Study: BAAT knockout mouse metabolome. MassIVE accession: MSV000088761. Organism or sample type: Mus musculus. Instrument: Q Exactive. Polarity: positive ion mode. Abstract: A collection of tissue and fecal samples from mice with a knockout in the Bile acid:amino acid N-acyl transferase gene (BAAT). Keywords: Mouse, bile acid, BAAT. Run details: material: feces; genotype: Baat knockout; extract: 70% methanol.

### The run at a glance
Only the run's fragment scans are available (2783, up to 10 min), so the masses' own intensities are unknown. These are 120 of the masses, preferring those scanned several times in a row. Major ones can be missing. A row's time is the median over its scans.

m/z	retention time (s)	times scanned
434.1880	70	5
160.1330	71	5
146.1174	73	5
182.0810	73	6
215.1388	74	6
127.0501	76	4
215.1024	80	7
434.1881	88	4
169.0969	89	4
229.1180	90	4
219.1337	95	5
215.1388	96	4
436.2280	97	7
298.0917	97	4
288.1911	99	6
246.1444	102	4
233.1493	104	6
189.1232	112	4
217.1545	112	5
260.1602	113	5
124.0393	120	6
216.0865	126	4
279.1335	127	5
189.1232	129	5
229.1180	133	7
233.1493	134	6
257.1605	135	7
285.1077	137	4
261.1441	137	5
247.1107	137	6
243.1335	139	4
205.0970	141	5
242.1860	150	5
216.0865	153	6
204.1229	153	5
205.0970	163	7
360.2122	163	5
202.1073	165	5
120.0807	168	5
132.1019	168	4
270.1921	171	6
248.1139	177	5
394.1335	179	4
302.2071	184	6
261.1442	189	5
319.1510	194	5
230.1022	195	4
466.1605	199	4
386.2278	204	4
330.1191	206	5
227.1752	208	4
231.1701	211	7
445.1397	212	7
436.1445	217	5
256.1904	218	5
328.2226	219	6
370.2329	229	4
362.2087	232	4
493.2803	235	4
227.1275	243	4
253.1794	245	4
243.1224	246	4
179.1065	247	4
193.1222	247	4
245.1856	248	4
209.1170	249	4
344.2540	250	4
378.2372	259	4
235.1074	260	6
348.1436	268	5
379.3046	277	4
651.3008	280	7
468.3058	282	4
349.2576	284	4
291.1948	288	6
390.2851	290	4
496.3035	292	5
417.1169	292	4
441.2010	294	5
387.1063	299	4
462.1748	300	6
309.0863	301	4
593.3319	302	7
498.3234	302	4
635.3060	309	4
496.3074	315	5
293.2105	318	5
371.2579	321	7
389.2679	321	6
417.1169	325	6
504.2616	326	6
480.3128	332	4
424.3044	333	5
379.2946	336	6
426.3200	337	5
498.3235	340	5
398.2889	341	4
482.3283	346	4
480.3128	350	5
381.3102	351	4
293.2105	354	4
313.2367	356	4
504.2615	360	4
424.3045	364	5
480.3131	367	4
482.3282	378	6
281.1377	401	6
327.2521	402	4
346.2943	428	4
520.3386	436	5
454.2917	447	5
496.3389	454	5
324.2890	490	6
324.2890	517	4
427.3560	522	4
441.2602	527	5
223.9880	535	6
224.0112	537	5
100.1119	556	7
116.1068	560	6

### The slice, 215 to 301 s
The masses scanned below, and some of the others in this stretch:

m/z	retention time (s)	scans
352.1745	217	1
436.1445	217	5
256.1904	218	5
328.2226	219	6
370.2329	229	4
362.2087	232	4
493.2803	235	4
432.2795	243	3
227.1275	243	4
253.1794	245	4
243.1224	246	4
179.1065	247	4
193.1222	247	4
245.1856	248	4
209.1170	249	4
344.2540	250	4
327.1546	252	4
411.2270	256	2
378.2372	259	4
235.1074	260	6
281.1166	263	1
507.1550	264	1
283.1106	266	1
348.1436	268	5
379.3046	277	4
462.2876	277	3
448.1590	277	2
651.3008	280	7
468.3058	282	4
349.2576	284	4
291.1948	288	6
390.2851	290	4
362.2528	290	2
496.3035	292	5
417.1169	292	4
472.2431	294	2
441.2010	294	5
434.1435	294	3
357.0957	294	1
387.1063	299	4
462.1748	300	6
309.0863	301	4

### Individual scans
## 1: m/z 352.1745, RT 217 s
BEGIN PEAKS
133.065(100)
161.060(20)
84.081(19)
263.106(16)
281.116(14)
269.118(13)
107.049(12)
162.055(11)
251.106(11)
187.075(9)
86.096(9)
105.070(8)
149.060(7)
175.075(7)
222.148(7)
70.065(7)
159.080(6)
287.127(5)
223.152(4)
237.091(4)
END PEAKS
Likely formula C18H22O6 ([M+NH4]+, ion C18H26NO6+). Confidence 0.86.
Assigned peaks: 287.127 C17H19O4+; 281.116 C18H17O3+; 269.118 C17H17O3+; 263.106 C18H15O2+; 251.106 C17H15O2+; 237.091 C16H13O2+; 222.148 C13H20NO2+; 187.075 C12H11O2+; 175.075 C11H11O2+; 162.055 C9H8NO2+; 161.060 C10H9O2+; 159.080 C11H11O+; 149.060 C9H9O2+; 133.065 C9H9O+; 107.049 C7H7O+; 105.070 C8H9+

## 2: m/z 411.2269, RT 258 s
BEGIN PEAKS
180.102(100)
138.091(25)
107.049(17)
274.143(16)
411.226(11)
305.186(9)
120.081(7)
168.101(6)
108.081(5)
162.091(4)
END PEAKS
Likely formula C24H30N2O4 ([M+H]+, ion C24H31N2O4+). Confidence 0.89.
Assigned peaks: 411.226 C24H31N2O4+ (precursor); 305.186 C17H25N2O3+; 274.143 C16H20NO3+; 180.102 C10H14NO2+; 168.101 C9H14NO2+; 162.091 C10H12NO+; 138.091 C8H12NO+; 120.081 C8H10N+; 108.081 C7H10N+; 107.049 C7H7O+

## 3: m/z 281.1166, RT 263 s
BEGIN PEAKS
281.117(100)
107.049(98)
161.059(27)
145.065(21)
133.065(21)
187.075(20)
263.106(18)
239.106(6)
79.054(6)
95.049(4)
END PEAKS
Composition C18H17O3+; not identified further. Confidence 1.00.
Assigned peaks: 281.117 C18H17O3+ (precursor); 263.106 C18H15O2+; 239.106 C16H15O2+; 187.075 C12H11O2+; 161.059 C10H9O2+; 145.065 C10H9O+; 133.065 C9H9O+; 107.049 C7H7O+; 95.049 C6H7O+; 79.054 C6H7+

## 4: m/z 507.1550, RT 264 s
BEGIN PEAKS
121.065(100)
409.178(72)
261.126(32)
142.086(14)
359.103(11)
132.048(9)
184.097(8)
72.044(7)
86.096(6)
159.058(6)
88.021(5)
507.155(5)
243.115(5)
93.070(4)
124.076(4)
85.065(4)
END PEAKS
Likely formula C20H31N2O9PS ([M+H]+, ion C20H32N2O9PS+). Confidence 0.91. Class: Carboxylic acids and derivatives.
Possible structures for C20H31N2O9PS [M+H]+ (probability): CC(C(=O)SCCNC(=O)CCNC(=O)C(O)C(C)(C)COP(=O)(O)O)c1ccc(O)cc1 (in silico), p=0.08; CC(C)(COP(=O)(O)O)C(O)C(=O)NCCC(=O)NCCSC(=O)CCc1ccc(O)cc1 (in silico), p=0.03; something else, p=0.89
Assigned peaks: 507.155 C20H32N2O9PS+ (precursor); 409.178 C20H29N2O5S+; 243.115 C11H19N2O2S+; 184.097 C9H14NO3+; 159.058 C6H11N2OS+; 142.086 C7H12NO2+; 132.048 C5H10NOS+; 124.076 C7H10NO+; 121.065 C8H9O+; 93.070 C7H9+; 88.021 C3H6NS+; 86.096 C5H12N+; 85.065 C5H9O+; 72.044 C3H6NO+

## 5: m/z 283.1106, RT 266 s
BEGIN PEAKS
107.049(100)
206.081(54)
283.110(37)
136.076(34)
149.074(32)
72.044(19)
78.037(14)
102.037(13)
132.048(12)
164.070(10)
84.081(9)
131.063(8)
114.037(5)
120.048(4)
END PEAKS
Likely formula C13H18N2O3S ([M+H]+, ion C13H19N2O3S+). Confidence 0.99.
Possible structures for C13H18N2O3S [M+H]+ (probability): O=C(CCN=C(O)Cc1ccc(O)cc1)NCCS (in silico), p=0.12; something else, p=0.88
Assigned peaks: 283.110 C13H19N2O3S+ (precursor); 206.081 C11H12NO3+; 164.070 C9H10NO2+; 149.074 C5H13N2OS+; 136.076 C8H10NO+; 132.048 C5H10NOS+; 131.063 C5H11N2S+; 120.048 C4H10NOS+; 114.037 C5H8NS+; 107.049 C7H7O+; 102.037 C4H8NS+; 84.081 C5H10N+; 78.037 C2H8NS+; 72.044 C3H6NO+

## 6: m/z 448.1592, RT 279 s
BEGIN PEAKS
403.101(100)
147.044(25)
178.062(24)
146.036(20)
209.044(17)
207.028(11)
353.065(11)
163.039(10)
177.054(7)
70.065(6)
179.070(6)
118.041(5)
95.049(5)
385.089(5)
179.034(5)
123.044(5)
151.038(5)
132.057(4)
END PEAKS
Composition C22H26NO9+; not identified further. Confidence 0.90.
Assigned peaks: 403.101 C20H19O9+; 353.065 C19H13O7+; 209.044 C10H9O5+; 207.028 C10H7O5+; 179.070 C10H11O3+; 179.034 C9H7O4+; 178.062 C10H10O3+•; 177.054 C10H9O3+; 163.039 C9H7O3+; 151.038 C8H7O3+; 147.044 C9H7O2+; 146.036 C9H6O2+•; 123.044 C7H7O2+; 95.049 C6H7O+

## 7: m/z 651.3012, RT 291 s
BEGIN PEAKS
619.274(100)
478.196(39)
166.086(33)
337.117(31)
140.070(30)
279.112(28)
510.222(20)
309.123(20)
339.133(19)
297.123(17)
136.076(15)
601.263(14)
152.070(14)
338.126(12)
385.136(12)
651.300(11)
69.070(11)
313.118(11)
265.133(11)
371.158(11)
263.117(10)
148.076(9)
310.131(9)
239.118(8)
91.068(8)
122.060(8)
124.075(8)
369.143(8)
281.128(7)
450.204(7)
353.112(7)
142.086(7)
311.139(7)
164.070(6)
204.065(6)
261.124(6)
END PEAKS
Likely formula C34H42N4O9 ([M+H]+, ion C34H43N4O9+). Confidence 0.78. Class: Tetrapyrroles and derivatives.
Possible structures for C34H42N4O9 [M+H]+ (probability): COC(=O)C1C(=O)c2c([nH]c(CC3NC(=O)C(C)=C3CCO)c2C)C1c1[nH]c(CC2NC(=O)C(CCO)=C2C)c(C)c1CCC(=O)O (in silico), p=0.06; COC(=O)C1C(=O)c2c([nH]c(Cc3[nH]c(C=O)c(C)c3CCO)c2C)C1c1[nH]c(CC2NC(=O)C(CO)C2C)c(C)c1CCC(=O)O (in silico), p=0.04; something else, p=0.90
Assigned peaks: 651.300 C34H43N4O9+ (precursor); 619.274 C33H39N4O8+; 601.263 C33H37N4O7+; 510.222 C27H32N3O7+; 478.196 C26H28N3O6+; 385.136 C17H23NO9+•; 371.158 C20H23N2O5+; 369.143 C20H21N2O5+; 353.112 C19H17N2O5+; 339.133 C19H19N2O4+; 338.126 C19H18N2O4+•; 337.117 C19H17N2O4+; 313.118 C17H17N2O4+; 311.139 C18H19N2O3+; 309.123 C18H17N2O3+; 297.123 C17H17N2O3+; 281.128 C17H17N2O2+; 279.112 C17H15N2O2+; 265.133 C17H17N2O+; 263.117 C17H15N2O+; 239.118 C15H15N2O+; 204.065 C11H10NO3+; 166.086 C9H12NO2+; 164.070 C9H10NO2+; 152.070 C8H10NO2+; 148.076 C9H10NO+; 142.086 C7H12NO2+; 140.070 C7H10NO2+; 136.076 C8H10NO+; 124.075 C7H10NO+; 122.060 C7H8NO+; 69.070 C5H9+

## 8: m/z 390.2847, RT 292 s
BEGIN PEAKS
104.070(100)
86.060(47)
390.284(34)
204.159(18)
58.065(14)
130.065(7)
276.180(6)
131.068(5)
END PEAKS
Ion formula probably C20H40NO6+. This scan alone may not settle the call. Confidence 0.71.
Assigned peaks: 390.284 C20H40NO6+ (precursor); 276.180 C13H26NO5+; 204.159 C10H22NO3+; 130.065 C9H8N+; 104.070 C4H10NO2+; 86.060 C4H8NO+; 58.065 C3H8N+

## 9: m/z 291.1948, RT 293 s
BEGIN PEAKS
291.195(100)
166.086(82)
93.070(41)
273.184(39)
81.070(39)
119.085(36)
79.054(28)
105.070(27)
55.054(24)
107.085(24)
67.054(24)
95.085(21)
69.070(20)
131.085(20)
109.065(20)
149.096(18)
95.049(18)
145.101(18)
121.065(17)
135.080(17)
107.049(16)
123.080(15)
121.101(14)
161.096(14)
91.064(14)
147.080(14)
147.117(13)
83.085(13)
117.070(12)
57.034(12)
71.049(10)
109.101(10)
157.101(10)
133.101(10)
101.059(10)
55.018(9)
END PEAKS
Composition C18H27O3+; not identified further. Confidence 1.00.
Assigned peaks: 291.195 C18H27O3+ (precursor); 273.184 C18H25O2+; 161.096 C11H13O+; 157.101 C12H13+; 149.096 C10H13O+; 147.117 C11H15+; 147.080 C10H11O+; 145.101 C11H13+; 135.080 C9H11O+; 133.101 C10H13+; 131.085 C10H11+; 123.080 C8H11O+; 121.101 C9H13+; 121.065 C8H9O+; 119.085 C9H11+; 117.070 C9H9+; 109.101 C8H13+; 109.065 C7H9O+; 107.085 C8H11+; 107.049 C7H7O+; 105.070 C8H9+; 101.059 C5H9O2+; 95.085 C7H11+; 95.049 C6H7O+; 93.070 C7H9+; 83.085 C6H11+; 81.070 C6H9+; 79.054 C6H7+; 71.049 C4H7O+; 69.070 C5H9+; 67.054 C5H7+; 57.034 C3H5O+; 55.054 C4H7+; 55.018 C3H3O+

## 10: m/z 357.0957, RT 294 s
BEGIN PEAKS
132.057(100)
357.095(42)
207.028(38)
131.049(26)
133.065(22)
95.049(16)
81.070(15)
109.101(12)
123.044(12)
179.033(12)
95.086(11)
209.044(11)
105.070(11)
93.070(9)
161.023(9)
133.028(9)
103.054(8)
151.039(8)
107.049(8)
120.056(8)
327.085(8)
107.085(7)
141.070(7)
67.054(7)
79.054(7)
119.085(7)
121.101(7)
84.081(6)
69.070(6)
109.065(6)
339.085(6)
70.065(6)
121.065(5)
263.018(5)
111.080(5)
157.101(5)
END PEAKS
Likely formula C19H16O7 ([M+H]+, ion C19H17O7+). Confidence 0.98. Class: Coumarinolignans.
Possible structures for C19H16O7 [M+H]+ (probability): COc1cc2ccc(=O)oc2c2c1OC(c1ccc(O)cc1)C(CO)O2 (in silico), p=0.07; COc1cc2ccc(=O)oc2c2c1OC(CO)C(c1ccc(O)cc1)O2 (in silico), p=0.06; COc1c2c(cc3ccc(=O)oc13)OC(c1ccc(O)cc1)C(CO)O2 (in silico), p=0.04; something else, p=0.83
Assigned peaks: 357.095 C19H17O7+ (precursor); 339.085 C19H15O6+; 327.085 C18H15O6+; 263.018 C12H7O7+; 209.044 C10H9O5+; 207.028 C10H7O5+; 179.033 C9H7O4+; 161.023 C9H5O3+; 157.101 C12H13+; 151.039 C8H7O3+; 141.070 C11H9+; 133.065 C9H9O+; 133.028 C8H5O2+; 132.057 C9H8O+•; 131.049 C9H7O+; 123.044 C7H7O2+; 121.065 C8H9O+; 119.085 C9H11+; 111.080 C7H11O+; 109.065 C7H9O+; 107.085 C8H11+; 107.049 C7H7O+; 105.070 C8H9+; 103.054 C8H7+; 95.086 C7H11+; 95.049 C6H7O+; 93.070 C7H9+; 81.070 C6H9+; 79.054 C6H7+; 69.070 C5H9+; 67.054 C5H7+

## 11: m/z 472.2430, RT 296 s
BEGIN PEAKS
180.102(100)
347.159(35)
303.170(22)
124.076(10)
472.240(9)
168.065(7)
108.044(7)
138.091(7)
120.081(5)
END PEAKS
Ion formula probably C25H34N3O6+. Another ion of the same compound would help confirm this. Confidence 0.79.
Assigned peaks: 472.240 C25H34N3O6+ (precursor); 347.159 C18H23N2O5+; 303.170 C17H23N2O3+; 180.102 C10H14NO2+; 168.065 C8H10NO3+; 138.091 C8H12NO+; 124.076 C7H10NO+; 120.081 C8H10N+; 108.044 C6H6NO+

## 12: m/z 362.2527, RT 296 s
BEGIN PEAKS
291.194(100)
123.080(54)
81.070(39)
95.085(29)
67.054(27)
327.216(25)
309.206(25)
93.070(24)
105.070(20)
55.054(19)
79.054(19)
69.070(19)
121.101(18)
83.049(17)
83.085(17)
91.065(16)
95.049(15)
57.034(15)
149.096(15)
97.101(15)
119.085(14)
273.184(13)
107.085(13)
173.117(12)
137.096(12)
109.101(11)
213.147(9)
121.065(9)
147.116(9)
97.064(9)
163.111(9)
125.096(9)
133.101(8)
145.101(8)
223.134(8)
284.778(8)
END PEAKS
Likely formula C18H32O6 ([M+NH4]+, ion C18H36NO6+). Confidence 0.97.
Possible structures for C18H32O6 [M+NH4]+ (probability): delta14-10-PhytoF, CCC(O)C=CC1OC(C(O)CCCCCCCC(=O)O)CC1O, p=0.12; delta14-9-PhytoF, CCC(O)C=CC(O)C1CC(O)C(CCCCCCCC(=O)O)O1, p=0.06; FA 18:2+4O, CCC(O)C1CC(O)C(C=CC(O)CCCCCCCC(=O)O)O1, p=0.06; delta10-13-PhytoF, CCC1OC(C(O)C=CC(O)CCCCCCCC(=O)O)CC1O, p=0.05; something else, p=0.71
Assigned peaks: 327.216 C18H31O5+; 309.206 C18H29O4+; 291.194 C18H27O3+; 273.184 C18H25O2+; 173.117 C9H17O3+; 163.111 C11H15O+; 149.096 C10H13O+; 147.116 C11H15+; 145.101 C11H13+; 137.096 C9H13O+; 133.101 C10H13+; 125.096 C8H13O+; 123.080 C8H11O+; 121.101 C9H13+; 121.065 C8H9O+; 119.085 C9H11+; 109.101 C8H13+; 107.085 C8H11+; 105.070 C8H9+; 97.101 C7H13+; 97.064 C6H9O+; 95.085 C7H11+; 95.049 C6H7O+; 93.070 C7H9+; 83.085 C6H11+; 83.049 C5H7O+; 81.070 C6H9+; 79.054 C6H7+; 69.070 C5H9+; 67.054 C5H7+; 57.034 C3H5O+; 55.054 C4H7+

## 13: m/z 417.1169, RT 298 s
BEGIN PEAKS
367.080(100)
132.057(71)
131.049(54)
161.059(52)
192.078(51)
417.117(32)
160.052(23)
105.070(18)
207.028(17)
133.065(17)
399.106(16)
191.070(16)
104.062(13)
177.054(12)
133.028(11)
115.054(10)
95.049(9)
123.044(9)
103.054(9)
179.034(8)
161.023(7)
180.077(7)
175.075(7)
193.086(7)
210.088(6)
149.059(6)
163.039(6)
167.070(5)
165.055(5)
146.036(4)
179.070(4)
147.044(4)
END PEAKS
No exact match. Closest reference: Cleomiscosin A, COc1cc(C2Oc3c(OC)cc4ccc(=O)oc4c3OC2CO)ccc1O ([M+H]+ 387.1074), shifted by +30.0106 (+CH2O). 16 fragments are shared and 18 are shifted. Ion C21H21O9+, neutral C21H20O9. The scaffold is a hypothesis.
Assigned peaks: 417.117 C21H21O9+ (precursor); 399.106 C21H19O8+; 367.080 C20H15O7+; 207.028 C10H7O5+; 193.086 C11H13O3+; 192.078 C11H12O3+•; 191.070 C11H11O3+; 179.070 C10H11O3+; 179.034 C9H7O4+; 177.054 C10H9O3+; 175.075 C11H11O2+; 167.070 C9H11O3+; 165.055 C9H9O3+; 163.039 C9H7O3+; 161.059 C10H9O2+; 161.023 C9H5O3+; 160.052 C10H8O2+•; 149.059 C9H9O2+; 147.044 C9H7O2+; 133.065 C9H9O+; 133.028 C8H5O2+; 132.057 C9H8O+•; 131.049 C9H7O+; 123.044 C7H7O2+; 115.054 C9H7+; 105.070 C8H9+; 103.054 C8H7+; 95.049 C6H7O+

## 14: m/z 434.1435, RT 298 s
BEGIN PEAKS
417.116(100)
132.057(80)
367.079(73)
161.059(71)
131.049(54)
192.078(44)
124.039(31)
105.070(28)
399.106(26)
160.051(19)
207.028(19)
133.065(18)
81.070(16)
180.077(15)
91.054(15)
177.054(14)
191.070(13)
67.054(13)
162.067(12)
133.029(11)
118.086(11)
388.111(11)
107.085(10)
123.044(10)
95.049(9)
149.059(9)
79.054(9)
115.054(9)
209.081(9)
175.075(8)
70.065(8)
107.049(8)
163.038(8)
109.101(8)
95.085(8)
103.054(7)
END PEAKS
Elutes with scan 13, and together they fit one molecule, C21H20O9, as [M+H]+ there and [M+NH4]+ here. The ion is then C21H24NO9+.
Assigned peaks: 417.116 C21H21O9+; 399.106 C21H19O8+; 367.079 C20H15O7+; 209.081 C11H13O4+; 207.028 C10H7O5+; 192.078 C11H12O3+•; 191.070 C11H11O3+; 180.077 C10H12O3+•; 177.054 C10H9O3+; 175.075 C11H11O2+; 163.038 C9H7O3+; 162.067 C10H10O2+•; 161.059 C10H9O2+; 160.051 C10H8O2+•; 149.059 C9H9O2+; 133.065 C9H9O+; 133.029 C8H5O2+; 132.057 C9H8O+•; 131.049 C9H7O+; 123.044 C7H7O2+; 115.054 C9H7+; 109.101 C8H13+; 107.085 C8H11+; 107.049 C7H7O+; 105.070 C8H9+; 103.054 C8H7+; 95.085 C7H11+; 95.049 C6H7O+; 91.054 C7H7+; 81.070 C6H9+; 79.054 C6H7+; 67.054 C5H7+

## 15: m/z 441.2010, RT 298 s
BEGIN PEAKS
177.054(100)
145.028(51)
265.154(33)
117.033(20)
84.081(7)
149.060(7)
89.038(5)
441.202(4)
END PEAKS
C24H28N2O6, [M+H]+: Diferuloyl putrescine or an isomer (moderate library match). COc1cc(C=CC(=O)NCCCCNC(=O)C=Cc2ccc(O)c(OC)c2)ccc1O. Class: Phenols.
Assigned peaks: 441.202 C24H29N2O6+ (precursor); 265.154 C14H21N2O3+; 177.054 C10H9O3+; 149.060 C9H9O2+; 145.028 C9H5O2+; 117.033 C8H5O+

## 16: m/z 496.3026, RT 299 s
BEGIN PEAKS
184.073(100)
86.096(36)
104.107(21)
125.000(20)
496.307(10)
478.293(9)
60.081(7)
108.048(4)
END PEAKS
Lipid PC 15:0 (C23H46NO8P, [M+H]+); chains and positions are not fixed. Confidence 0.94.
Assigned peaks: 496.307 C23H47NO8P+ (precursor); 478.293 C23H45NO7P+; 184.073 C5H15NO4P+; 125.000 C2H6O4P+; 104.107 C5H14NO+; 86.096 C5H12N+; 60.081 C3H10N+

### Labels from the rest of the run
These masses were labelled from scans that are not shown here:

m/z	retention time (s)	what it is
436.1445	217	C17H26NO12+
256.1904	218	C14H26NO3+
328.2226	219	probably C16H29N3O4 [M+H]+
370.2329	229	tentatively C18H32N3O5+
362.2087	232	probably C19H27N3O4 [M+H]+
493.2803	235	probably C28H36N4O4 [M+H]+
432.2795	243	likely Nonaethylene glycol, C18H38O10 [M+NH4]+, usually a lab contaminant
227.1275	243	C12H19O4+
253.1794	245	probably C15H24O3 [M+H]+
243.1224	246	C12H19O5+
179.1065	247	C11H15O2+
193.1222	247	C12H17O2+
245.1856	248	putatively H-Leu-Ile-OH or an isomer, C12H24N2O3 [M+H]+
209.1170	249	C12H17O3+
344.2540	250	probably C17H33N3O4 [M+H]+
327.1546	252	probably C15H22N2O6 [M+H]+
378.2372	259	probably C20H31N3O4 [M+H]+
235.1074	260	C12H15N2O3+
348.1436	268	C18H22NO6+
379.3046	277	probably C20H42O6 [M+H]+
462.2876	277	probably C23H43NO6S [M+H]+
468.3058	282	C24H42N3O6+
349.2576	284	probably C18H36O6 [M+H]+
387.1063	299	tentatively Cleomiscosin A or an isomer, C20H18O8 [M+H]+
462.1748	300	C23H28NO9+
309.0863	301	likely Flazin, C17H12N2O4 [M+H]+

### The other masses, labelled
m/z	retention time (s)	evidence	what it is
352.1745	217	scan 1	probably C18H22O6 [M+NH4]+
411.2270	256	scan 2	probably C24H30N2O4 [M+H]+
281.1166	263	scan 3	C18H17O3+
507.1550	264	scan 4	probably C20H31N2O9PS [M+H]+
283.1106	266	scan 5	probably C13H18N2O3S [M+H]+
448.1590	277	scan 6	C22H26NO9+
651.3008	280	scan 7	probably C34H42N4O9 [M+H]+
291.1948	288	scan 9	C18H27O3+
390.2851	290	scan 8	tentatively C20H40NO6+
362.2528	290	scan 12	probably C18H32O6 [M+NH4]+
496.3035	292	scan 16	PC 15:0, C23H46NO8P [M+H]+
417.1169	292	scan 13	probably C21H20O9 [M+H]+
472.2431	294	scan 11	tentatively C25H34N3O6+
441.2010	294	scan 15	tentatively Diferuloyl putrescine or an isomer, C24H28N2O6 [M+H]+
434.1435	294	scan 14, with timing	probably [M+NH4]+ of the molecule that gives 417.1169 (C21H20O9)
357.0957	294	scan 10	probably C19H16O7 [M+H]+

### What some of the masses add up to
- At 292 s, 2 masses probably come from one molecule, C21H20O9: 417.1169 [M+H]+ and 434.1435 [M+NH4]+.